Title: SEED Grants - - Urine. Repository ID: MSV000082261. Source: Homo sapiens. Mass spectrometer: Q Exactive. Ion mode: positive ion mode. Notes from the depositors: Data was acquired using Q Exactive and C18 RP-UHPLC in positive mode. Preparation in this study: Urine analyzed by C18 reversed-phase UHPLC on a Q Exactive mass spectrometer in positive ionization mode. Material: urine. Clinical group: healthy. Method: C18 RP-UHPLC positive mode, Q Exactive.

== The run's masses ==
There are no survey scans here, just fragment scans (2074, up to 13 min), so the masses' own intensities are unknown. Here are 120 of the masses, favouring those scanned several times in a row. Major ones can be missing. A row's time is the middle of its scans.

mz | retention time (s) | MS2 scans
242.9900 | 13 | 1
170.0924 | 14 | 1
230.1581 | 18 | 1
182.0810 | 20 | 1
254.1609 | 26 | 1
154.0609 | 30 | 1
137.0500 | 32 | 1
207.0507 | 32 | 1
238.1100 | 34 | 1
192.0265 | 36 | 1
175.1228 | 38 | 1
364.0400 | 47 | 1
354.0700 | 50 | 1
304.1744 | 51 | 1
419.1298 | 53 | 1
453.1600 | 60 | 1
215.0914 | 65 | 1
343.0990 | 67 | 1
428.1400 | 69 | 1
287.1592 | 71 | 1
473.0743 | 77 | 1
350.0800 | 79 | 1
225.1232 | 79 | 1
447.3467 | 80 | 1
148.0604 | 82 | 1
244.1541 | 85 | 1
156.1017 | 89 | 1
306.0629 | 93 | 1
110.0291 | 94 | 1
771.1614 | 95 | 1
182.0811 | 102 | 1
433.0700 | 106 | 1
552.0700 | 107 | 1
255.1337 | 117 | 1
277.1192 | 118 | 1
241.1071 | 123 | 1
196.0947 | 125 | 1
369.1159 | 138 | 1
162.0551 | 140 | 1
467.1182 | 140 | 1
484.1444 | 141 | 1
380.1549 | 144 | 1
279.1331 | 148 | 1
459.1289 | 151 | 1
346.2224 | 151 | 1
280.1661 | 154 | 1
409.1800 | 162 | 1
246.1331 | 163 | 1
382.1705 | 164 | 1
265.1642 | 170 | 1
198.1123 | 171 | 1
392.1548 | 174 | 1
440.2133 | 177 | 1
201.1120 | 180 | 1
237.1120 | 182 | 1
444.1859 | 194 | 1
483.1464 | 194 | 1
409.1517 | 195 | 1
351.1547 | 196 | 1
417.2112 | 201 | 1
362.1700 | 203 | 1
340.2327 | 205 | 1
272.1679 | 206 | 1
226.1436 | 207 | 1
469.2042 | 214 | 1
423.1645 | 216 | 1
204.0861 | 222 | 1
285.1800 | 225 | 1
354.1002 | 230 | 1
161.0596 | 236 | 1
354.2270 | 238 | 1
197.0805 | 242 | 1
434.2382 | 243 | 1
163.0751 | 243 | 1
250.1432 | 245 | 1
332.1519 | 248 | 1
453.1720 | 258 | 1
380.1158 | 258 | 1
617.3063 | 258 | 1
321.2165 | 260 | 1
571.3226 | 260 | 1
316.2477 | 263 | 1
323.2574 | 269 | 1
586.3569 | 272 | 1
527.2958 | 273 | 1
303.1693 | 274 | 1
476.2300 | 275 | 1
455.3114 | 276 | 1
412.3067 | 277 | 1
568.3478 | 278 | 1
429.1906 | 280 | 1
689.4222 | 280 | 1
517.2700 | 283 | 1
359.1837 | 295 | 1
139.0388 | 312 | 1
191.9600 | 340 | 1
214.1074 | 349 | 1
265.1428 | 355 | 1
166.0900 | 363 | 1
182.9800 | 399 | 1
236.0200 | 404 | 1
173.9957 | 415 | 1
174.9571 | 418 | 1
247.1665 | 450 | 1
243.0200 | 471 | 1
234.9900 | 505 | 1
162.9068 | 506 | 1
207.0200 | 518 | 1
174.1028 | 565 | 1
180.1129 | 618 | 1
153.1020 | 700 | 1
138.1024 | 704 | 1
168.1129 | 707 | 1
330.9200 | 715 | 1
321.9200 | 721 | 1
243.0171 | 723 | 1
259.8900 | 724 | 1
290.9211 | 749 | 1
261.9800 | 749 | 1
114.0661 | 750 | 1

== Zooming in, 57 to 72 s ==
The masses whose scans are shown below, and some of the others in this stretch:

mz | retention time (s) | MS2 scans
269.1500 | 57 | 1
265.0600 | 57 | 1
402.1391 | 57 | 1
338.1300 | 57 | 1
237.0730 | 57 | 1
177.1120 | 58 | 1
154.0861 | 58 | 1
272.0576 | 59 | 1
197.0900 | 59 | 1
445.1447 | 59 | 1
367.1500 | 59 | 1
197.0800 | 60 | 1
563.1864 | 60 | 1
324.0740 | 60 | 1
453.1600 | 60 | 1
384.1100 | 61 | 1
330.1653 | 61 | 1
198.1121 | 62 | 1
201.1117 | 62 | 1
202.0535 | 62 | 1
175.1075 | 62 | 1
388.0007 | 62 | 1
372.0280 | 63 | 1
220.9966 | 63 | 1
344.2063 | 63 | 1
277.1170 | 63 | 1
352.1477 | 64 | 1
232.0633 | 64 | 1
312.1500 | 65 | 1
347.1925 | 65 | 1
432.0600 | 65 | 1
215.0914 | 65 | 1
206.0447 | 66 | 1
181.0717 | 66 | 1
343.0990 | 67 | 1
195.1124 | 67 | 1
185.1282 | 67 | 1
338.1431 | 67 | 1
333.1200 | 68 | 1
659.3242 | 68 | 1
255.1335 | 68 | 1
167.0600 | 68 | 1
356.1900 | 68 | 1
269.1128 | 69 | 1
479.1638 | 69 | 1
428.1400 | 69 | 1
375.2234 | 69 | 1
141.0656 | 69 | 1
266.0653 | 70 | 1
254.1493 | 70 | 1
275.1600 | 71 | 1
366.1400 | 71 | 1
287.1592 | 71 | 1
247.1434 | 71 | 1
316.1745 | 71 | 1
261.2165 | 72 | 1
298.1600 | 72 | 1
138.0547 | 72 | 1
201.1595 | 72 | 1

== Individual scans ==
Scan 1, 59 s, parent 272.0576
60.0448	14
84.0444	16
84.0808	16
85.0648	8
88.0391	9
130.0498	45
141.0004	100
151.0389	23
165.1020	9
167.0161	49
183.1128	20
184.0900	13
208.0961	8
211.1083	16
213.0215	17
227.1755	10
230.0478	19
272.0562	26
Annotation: Neutral losses: C2H2O to 230.0478. Low-mass fragments fit 130.0498 C5H8NO3+, 88.0391 C3H6NO2+, 85.0648 C5H9O+, 84.0808 C5H10N+, 84.0444 C4H6NO+, 60.0448 C2H6NO+. Formula candidates: C11H14NO5S+ 0.32.

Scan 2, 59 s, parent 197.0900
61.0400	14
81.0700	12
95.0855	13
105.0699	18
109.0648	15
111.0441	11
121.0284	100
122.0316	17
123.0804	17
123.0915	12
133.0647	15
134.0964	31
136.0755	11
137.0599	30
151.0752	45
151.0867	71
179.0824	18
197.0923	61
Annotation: Likely formula C9H12N2O3 ([M+H]+, ion C9H13N2O3+).
Annotated peaks: 81.0700 C6H9+; 95.0855 C7H11+; 105.0699 C8H9+ (CH4N2O3 lost); 109.0648 C7H9O+ (C2H4N2O2 lost); 111.0441 C6H7O2+ (C3H6N2O lost); 121.0284 C7H5O2+ (C2H8N2O lost); 123.0804 C8H11O+ (CH2N2O2 lost); 123.0915 C7H11N2+ (C2H2O3 lost); 136.0755 C8H10NO+ (CH3NO2 lost); 137.0599 C8H9O2+ (CH4N2O lost); 151.0867 C8H11N2O+ (CH2O2 lost); 197.0923 precursor

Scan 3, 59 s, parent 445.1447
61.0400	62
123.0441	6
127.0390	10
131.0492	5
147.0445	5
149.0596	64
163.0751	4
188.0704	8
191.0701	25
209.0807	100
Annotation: Formula candidates: C18H25N2O11+ 0.82. If right, neutral C18H24N2O11, [M+H]+. If C18H25N2O11+: fragments: 209.0807 C11H13O4+, 191.0701 C11H11O3+, 188.0704 C11H10NO2+, 149.0596 C9H9O2+, 147.0445 C9H7O2+, 131.0492 C9H7O+, 127.0390 C6H7O3+, 123.0441 C7H7O2+.

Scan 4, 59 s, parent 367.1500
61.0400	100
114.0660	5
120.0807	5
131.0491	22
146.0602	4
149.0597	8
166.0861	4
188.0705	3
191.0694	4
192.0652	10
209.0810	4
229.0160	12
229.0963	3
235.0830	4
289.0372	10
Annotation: Likely formula C17H22N2O7 ([M+H]+, ion C17H23N2O7+). This scan alone may not settle the call.
Annotated peaks: 120.0807 C8H10N+; 131.0491 C9H7O+; 149.0597 C9H9O2+; 192.0652 C10H10NO3+; 209.0810 C11H13O4+

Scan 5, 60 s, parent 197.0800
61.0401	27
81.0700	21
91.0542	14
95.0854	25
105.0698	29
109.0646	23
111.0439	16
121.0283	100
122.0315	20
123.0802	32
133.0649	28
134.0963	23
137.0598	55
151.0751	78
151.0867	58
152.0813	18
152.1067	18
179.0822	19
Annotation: Neutral losses: CH2O2 to 151.0751, C2H4O2 to 137.0598, CH2O2 + H2O to 133.0649, C2H2O3 to 123.0802. Low-mass fragments fit 151.0867 C8H11N2O+, 134.0963 C9H12N+, 111.0439 C6H7O2+, 109.0646 C7H9O+, 105.0698 C8H9+, 95.0854 C7H11+, 91.0542 C7H7+, 81.0700 C6H9+.

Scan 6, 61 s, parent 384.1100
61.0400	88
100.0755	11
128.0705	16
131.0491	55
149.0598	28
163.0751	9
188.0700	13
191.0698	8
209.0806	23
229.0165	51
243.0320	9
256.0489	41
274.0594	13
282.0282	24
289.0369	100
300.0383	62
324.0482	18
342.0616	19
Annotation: Low-mass fragments fit 128.0705 C6H10NO2+, 100.0755 C5H10NO+.

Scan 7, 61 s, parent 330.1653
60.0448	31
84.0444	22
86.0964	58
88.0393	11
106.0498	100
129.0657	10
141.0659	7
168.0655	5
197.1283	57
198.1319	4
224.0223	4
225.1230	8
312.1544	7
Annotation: Ion formula C14H24N3O6+; adduct and structure open. Likely class: Carboxylic acids and derivatives.
Structure candidates, most likely first: Glu-Leu-Ser, CC(C)CC(NC(=O)C(N)CCC(=O)O)C(=O)NC(CO)C(=O)O as [M+H-H2O]+, p=12%; CC(C)CC(NC(=O)C1CCC(=O)N1)C(=O)NC(CO)C(=O)O as [M+H]+ (in silico), p=7%; Glu-Ile-Ser, CCC(C)C(NC(=O)C(N)CCC(=O)O)C(=O)NC(CO)C(=O)O as [M+H-H2O]+, p=4%; none of these, p=77%
Annotated peaks: 60.0448 C2H6NO+; 84.0444 C4H6NO+; 86.0964 C5H12N+; 88.0393 C3H6NO2+; 106.0498 C3H8NO3+; 129.0657 C5H9N2O2+; 141.0659 C6H9N2O2+; 168.0655 C8H10NO3+; 197.1283 C10H17N2O2+; 225.1230 C11H17N2O3+; 312.1544 C14H22N3O5+ (H2O lost)

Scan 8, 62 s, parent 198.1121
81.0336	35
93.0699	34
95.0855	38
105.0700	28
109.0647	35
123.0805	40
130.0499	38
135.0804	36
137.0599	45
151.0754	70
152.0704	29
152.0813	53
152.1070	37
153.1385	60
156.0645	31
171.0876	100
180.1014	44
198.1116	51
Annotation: Likely formula C10H15NO3 ([M+H]+, ion C10H16NO3+). Likely class: Carboxylic acids and derivatives.
Annotated peaks: 81.0336 C5H5O+; 93.0699 C7H9+; 95.0855 C7H11+; 105.0700 C8H9+ (C2H7NO3 lost); 109.0647 C7H9O+ (C3H7NO2 lost); 123.0805 C8H11O+ (C2H5NO2 lost); 130.0499 C5H8NO3+ (C5H8 lost); 135.0804 C9H11O+ (CH5NO2 lost); 137.0599 C8H9O2+ (C2H7NO lost); 151.0754 C9H11O2+ (CH5NO lost); 152.0704 C8H10NO2+ (C2H6O lost); 152.1070 C9H14NO+ (CH2O2 lost); 156.0645 C7H10NO3+ (C3H6 lost); 180.1014 C10H14NO2+ (H2O lost); 198.1116 precursor

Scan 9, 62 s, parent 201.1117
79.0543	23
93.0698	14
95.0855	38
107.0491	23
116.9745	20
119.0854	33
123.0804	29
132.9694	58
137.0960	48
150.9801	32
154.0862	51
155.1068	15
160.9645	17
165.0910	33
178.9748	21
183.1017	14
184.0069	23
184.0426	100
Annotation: Likely formula C10H16O4 ([M+H]+, ion C10H17O4+).

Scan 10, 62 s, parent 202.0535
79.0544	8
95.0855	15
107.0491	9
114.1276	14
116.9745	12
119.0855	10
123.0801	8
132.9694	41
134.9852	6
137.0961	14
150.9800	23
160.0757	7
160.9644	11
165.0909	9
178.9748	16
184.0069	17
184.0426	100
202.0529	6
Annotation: Neutral losses: H2O to 184.0426. Low-mass fragments fit 107.0491 C7H7O+, 95.0855 C7H11+, 79.0544 C6H7+.

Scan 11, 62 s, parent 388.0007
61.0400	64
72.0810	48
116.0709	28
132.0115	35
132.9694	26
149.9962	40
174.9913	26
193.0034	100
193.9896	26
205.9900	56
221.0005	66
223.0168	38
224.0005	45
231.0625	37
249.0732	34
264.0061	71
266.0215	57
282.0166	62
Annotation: Likely iron adduct ion: FeC18H10N3O4+.

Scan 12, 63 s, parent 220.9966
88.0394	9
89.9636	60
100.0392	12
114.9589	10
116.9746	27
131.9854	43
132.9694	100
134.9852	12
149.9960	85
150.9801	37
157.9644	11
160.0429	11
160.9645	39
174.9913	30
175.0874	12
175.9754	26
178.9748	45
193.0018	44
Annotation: Likely inorganic or metal-containing ion.

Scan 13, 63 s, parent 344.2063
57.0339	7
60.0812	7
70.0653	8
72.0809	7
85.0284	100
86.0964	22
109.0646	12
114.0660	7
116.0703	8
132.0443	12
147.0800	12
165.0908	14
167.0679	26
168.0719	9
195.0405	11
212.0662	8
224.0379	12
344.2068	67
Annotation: Lipid: CAR 10:2;O2 (C17H29NO6, [M+H]+). Only the carbons, unsaturation and extra oxygens of the chain are known.
Annotated peaks: 57.0339 C3H5O+; 60.0812 C3H10N+; 70.0653 C4H8N+; 72.0809 C4H10N+; 85.0284 C4H5O2+; 86.0964 C5H12N+; 109.0646 C7H9O+; 116.0703 C5H10NO2+; 132.0443 C8H6NO+; 147.0800 C10H11O+; 165.0908 C10H13O2+; 344.2068 precursor

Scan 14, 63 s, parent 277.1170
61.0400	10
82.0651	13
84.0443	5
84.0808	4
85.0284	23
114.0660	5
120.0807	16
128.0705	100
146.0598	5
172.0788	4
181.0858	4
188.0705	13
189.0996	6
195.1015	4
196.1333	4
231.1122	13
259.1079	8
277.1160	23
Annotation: Best ion formula, uncertain: C14H17N2O4+.
Annotated peaks: 82.0651 C5H8N+; 84.0443 C4H6NO+; 84.0808 C5H10N+; 85.0284 C4H5O2+; 120.0807 C8H10N+; 128.0705 C6H10NO2+; 146.0598 C9H8NO+; 181.0858 C10H13O3+ (C4H4N2O lost); 188.0705 C11H10NO2+ (C3H7NO2 lost); 231.1122 C13H15N2O2+ (CH2O2 lost); 259.1079 C14H15N2O3+ (H2O lost); 277.1160 precursor

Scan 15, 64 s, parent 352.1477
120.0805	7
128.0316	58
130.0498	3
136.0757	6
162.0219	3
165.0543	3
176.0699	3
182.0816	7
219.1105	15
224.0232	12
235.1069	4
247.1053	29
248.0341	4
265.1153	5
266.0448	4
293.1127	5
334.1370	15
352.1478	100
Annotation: Likely formula C14H23N3O6 ([M+Na]+, ion C14H23N3NaO6+).
Annotated peaks: 120.0805 C8H10N+; 128.0316 C3H7NNaO3+; 130.0498 C5H8NO3+; 136.0757 C8H10NO+; 165.0543 C9H9O3+; 176.0699 C10H10NO2+; 182.0816 C9H12NO3+; 219.1105 C10H16N2NaO2+; 235.1069 C12H15N2O3+; 247.1053 C11H16N2NaO3+; 265.1153 C11H18N2NaO4+ (C3H5NO2 lost); 293.1127 C14H17N2O5+; 334.1370 C14H21N3NaO5+ (H2O lost); 352.1478 precursor

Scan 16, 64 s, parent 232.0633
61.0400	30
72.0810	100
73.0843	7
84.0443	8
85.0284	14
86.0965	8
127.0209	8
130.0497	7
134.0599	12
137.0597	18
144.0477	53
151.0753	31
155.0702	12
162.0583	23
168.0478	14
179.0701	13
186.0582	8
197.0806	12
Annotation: Ion formula C9H14NO4S+; adduct and structure open.
Structure candidates for C9H15NO5S [M+H-H2O]+, most likely first: CC(=O)NC(CSCC(C)C(=O)O)C(=O)O, p=7%; CC(=O)NC(CSCCCC(=O)O)C(=O)O (in silico), p=3%; none of these, p=90%
Annotated peaks: 72.0810 C4H10N+; 84.0443 C4H6NO+; 85.0284 C4H5O2+; 86.0965 C5H12N+; 127.0209 C6H7OS+; 130.0497 C5H8NO3+; 134.0599 C8H8NO+; 137.0597 C8H9O2+ (CH5NO2S lost); 144.0477 C6H10NOS+ (C3H4O3 lost); 151.0753 C9H11O2+ (H3NO2S lost); 155.0702 C8H11O3+ (CH3NOS lost); 162.0583 C6H12NO2S+ (C3H2O2 lost); 168.0478 C8H10NOS+ (CH2O2 + H2O lost); 186.0582 C8H12NO2S+ (CH2O2 lost)

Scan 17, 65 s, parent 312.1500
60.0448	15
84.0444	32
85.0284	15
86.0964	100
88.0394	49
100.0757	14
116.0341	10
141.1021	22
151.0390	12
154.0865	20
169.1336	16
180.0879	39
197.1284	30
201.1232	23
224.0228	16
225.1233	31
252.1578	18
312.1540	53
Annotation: Low-mass fragments fit 169.1336 C9H17N2O+, 141.1021 C7H13N2O+, 100.0757 C5H10NO+, 88.0394 C3H6NO2+, 86.0964 C5H12N+, 85.0284 C4H5O2+, 84.0444 C4H6NO+, 60.0448 C2H6NO+.

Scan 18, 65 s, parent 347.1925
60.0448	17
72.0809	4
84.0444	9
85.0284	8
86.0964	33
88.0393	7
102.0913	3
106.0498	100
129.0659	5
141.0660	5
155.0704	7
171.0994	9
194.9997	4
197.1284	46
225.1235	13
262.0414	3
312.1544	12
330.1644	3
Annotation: Comes out with scan 15, and the two masses fit one molecule, C14H23N3O6, as [M+Na]+ there and [M+NH4]+ here. That would make the ion C14H27N4O6+.
Structure candidates, most likely first: Gln-Ile-Ser, CCC(C)C(NC(=O)C(N)CCC(N)=O)C(=O)NC(CO)C(=O)O as [M+H]+, p=5%; Gln-Leu-Ser, CC(C)CC(NC(=O)C(N)CCC(N)=O)C(=O)NC(CO)C(=O)O as [M+H]+, p=5%; CC(C)CC(NC(=O)C1CCC(=O)N1)C(=O)NC(CO)C(=O)O as [M+NH4]+ (in silico), p=4%; none of these, p=86%
Annotated peaks: 60.0448 C2H6NO+; 84.0444 C4H6NO+; 85.0284 C4H5O2+; 86.0964 C5H12N+; 88.0393 C3H6NO2+; 106.0498 C3H8NO3+; 129.0659 C5H9N2O2+; 141.0660 C6H9N2O2+; 155.0704 C8H11O3+; 197.1284 C10H17N2O2+; 225.1235 C11H17N2O3+; 312.1544 C14H22N3O5+ (H2O + NH3 lost)

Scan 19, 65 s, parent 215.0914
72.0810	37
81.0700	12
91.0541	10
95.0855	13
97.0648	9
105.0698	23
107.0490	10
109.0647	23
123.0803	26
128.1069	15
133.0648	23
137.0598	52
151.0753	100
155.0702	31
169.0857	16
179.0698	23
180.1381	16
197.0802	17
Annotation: Likely formula C10H14O5 ([M+H]+, ion C10H15O5+).
Annotated peaks: 81.0700 C6H9+; 91.0541 C7H7+; 95.0855 C7H11+; 97.0648 C6H9O+; 105.0698 C8H9+; 107.0490 C7H7O+; 109.0647 C7H9O+; 123.0803 C8H11O+ (C2H4O4 lost); 133.0648 C9H9O+; 137.0598 C8H9O2+ (C2H6O3 lost); 151.0753 C9H11O2+ (CH2O2 + H2O lost); 155.0702 C8H11O3+ (C2H4O2 lost); 169.0857 C9H13O3+ (CH2O2 lost); 179.0698 C10H11O3+ (2 H2O lost); 197.0802 C10H13O4+ (H2O lost)

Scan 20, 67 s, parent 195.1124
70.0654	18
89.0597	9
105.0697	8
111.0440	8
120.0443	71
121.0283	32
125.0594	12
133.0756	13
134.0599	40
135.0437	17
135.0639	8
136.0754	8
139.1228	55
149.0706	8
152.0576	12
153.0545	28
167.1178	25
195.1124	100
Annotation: Ion formula C10H15N2O2+; adduct and structure open.
Annotated peaks: 70.0654 C4H8N+; 105.0697 C8H9+ (C2H6N2O2 lost); 111.0440 C6H7O2+ (C4H8N2 lost); 120.0443 C7H6NO+ (C3H9NO lost); 121.0283 C7H5O2+ (C3H10N2 lost); 125.0594 C7H9O2+ (C3H6N2 lost); 133.0756 C8H9N2+ (C2H6O2 lost); 134.0599 C8H8NO+ (C2H7NO lost); 135.0437 C8H7O2+ (C2H8N2 lost); 136.0754 C8H10NO+ (C2H5NO lost); 139.1228 C8H15N2+ (C2O2 lost); 149.0706 C8H9N2O+ (C2H6O lost); 152.0576 C7H8N2O2+•; 167.1178 C9H15N2O+ (CO lost); 195.1124 precursor

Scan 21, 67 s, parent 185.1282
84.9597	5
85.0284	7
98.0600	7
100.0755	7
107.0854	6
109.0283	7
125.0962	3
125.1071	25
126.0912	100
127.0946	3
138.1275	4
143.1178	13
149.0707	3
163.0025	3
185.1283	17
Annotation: Ion formula C9H17N2O2+; adduct and structure open.
Annotated peaks: 85.0284 C4H5O2+; 98.0600 C5H8NO+ (C4H9NO lost); 100.0755 C5H10NO+ (C4H7NO lost); 107.0854 C8H11+ (CH6N2O2 lost); 125.1071 C7H13N2+ (C2H4O2 lost); 126.0912 C7H12NO+ (C2H5NO lost); 143.1178 C7H15N2O+ (C2H2O lost); 185.1283 precursor

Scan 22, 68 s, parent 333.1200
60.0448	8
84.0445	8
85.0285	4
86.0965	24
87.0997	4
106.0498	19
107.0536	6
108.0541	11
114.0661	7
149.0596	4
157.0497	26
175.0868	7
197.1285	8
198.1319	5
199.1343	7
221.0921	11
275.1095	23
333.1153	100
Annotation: Low-mass fragments fit 114.0661 C4H8N3O+, 106.0498 C3H8NO3+, 86.0965 C5H12N+, 85.0285 C4H5O2+, 84.0445 C4H6NO+, 60.0448 C2H6NO+.

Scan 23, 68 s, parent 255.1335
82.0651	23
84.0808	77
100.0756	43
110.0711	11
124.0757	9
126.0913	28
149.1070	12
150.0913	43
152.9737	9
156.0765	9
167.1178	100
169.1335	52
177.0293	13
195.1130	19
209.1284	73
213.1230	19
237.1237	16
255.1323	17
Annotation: Likely formula C12H18N2O4 ([M+H]+, ion C12H19N2O4+). Likely class: Carboxylic acids and derivatives.
Structure candidates for C12H18N2O4 [M+H]+, most likely first: CC#CC(=O)NCCCCC(NC(C)=O)C(=O)O (in silico), p=10%; 2-acetamido-6-(5-oxo-2H-pyrrol-1-yl)hexanoic acid, CC(=O)NC(CCCCN1CC=CC1=O)C(=O)O, p=7%; none of these, p=83%
Annotated peaks: 82.0651 C5H8N+; 84.0808 C5H10N+; 100.0756 C5H10NO+; 124.0757 C7H10NO+; 126.0913 C7H12NO+; 149.1070 C9H13N2+; 150.0913 C9H12NO+; 167.1178 C9H15N2O+ (C3H4O3 lost); 169.1335 C9H17N2O+ (C3H2O3 lost); 195.1130 C10H15N2O2+ (C2H4O2 lost); 209.1284 C11H17N2O2+ (CH2O2 lost); 213.1230 C10H17N2O3+ (C2H2O lost); 237.1237 C12H17N2O3+ (H2O lost); 255.1323 precursor

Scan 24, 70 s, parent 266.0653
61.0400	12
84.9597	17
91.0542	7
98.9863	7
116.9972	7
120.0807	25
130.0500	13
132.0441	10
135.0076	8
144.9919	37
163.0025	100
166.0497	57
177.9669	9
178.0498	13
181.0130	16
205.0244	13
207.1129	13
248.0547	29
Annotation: Likely formula C12H11NO6 ([M+H]+, ion C12H12NO6+).
Annotated peaks: 91.0542 C7H7+; 120.0807 C8H10N+; 130.0500 C5H8NO3+; 132.0441 C8H6NO+; 166.0497 C8H8NO3+; 178.0498 C9H8NO3+ (C3H4O3 lost); 181.0130 C8H5O5+ (C4H7NO lost); 248.0547 C12H10NO5+ (H2O lost)

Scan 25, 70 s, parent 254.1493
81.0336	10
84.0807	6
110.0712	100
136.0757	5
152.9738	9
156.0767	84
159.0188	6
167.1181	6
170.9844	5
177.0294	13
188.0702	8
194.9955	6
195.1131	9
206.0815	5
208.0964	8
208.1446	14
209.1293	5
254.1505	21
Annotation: Level 3: C12H19N3O3 | [M+H]+ | [nH]1cnc(CC(NC(=O)CCCCC)C(=O)O)c1 or isomer.
Annotated peaks: 84.0807 C5H10N+; 110.0712 C5H8N3+; 136.0757 C8H10NO+; 156.0767 C6H10N3O2+ (C6H10O lost); 167.1181 C9H15N2O+ (C3H5NO2 lost); 195.1131 C10H15N2O2+ (C2H5NO lost); 208.0964 C11H14NO3+ (CH6N2 lost); 208.1446 C11H18N3O+ (CH2O2 lost); 209.1293 C11H17N2O2+ (CH3NO lost); 254.1505 precursor

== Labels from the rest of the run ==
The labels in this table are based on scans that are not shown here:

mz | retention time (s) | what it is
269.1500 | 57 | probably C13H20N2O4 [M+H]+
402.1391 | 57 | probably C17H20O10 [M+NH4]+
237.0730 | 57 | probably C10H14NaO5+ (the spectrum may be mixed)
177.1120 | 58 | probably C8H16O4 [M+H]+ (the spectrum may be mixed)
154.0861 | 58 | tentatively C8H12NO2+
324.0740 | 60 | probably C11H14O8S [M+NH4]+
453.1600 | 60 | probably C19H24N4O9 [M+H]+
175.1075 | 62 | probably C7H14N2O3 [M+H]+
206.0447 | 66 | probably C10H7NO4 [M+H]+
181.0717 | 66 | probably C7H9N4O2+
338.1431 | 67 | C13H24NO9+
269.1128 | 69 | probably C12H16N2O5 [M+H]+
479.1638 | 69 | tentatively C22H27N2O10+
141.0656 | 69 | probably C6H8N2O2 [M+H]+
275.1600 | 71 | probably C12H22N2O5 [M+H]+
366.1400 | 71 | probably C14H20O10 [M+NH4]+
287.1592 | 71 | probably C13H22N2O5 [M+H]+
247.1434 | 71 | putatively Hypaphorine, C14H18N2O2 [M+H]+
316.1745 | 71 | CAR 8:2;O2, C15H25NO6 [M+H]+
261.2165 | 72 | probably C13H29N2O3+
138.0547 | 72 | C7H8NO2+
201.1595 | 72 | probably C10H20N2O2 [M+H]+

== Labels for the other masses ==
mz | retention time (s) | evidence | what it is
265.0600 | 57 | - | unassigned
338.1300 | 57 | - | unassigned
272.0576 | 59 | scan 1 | unassigned
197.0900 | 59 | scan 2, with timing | probably C9H12N2O3 [M+H]+, though it may just be [M+Na]+ of the molecule that gives 175.1075 (C7H14N2O3)
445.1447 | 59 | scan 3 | unassigned
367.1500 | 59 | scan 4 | probably C17H22N2O7 [M+H]+
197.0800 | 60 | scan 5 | unassigned
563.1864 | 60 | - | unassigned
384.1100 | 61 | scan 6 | unassigned
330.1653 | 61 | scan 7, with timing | probably [M+H]+ of the molecule that gives 347.1925 (C14H23N3O6)
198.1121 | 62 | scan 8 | probably C10H15NO3 [M+H]+
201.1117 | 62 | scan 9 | probably C10H16O4 [M+H]+
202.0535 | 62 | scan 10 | unassigned
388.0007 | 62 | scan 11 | probably an iron adduct ion
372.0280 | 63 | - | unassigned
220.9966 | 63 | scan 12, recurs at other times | probably an inorganic or metal-containing ion (perhaps background, or a peak's tail)
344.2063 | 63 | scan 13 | CAR 10:2;O2, C17H29NO6 [M+H]+
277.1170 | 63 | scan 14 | tentatively C14H17N2O4+
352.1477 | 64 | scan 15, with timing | probably [M+Na]+ of the molecule that gives 347.1925 (C14H23N3O6)
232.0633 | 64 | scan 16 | C9H14NO4S+
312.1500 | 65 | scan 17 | unassigned
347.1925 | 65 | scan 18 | probably C14H23N3O6 [M+NH4]+
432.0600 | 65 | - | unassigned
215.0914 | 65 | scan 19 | probably C10H14O5 [M+H]+
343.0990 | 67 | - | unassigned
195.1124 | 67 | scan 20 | C10H15N2O2+
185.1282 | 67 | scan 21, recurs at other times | C9H17N2O2+ (perhaps background, or a peak's tail)
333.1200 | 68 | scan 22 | unassigned
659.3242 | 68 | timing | probably [2M+H]+ of the molecule that gives 347.1925 (C14H23N3O6)
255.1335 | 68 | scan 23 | probably C12H18N2O4 [M+H]+
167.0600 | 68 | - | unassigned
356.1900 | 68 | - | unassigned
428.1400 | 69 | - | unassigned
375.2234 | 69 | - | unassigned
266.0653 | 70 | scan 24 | probably C12H11NO6 [M+H]+
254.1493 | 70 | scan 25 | tentatively CCCCCC(=O)NC(Cc1c[nH]cn1)C(=O)O or an isomer, C12H19N3O3 [M+H]+
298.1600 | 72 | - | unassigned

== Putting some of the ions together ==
- At 65 s, 4 masses probably come from one molecule, C14H23N3O6: 347.1925 [M+NH4]+, 330.1653 [M+H]+, 352.1477 [M+Na]+ and 659.3242 [2M+H]+.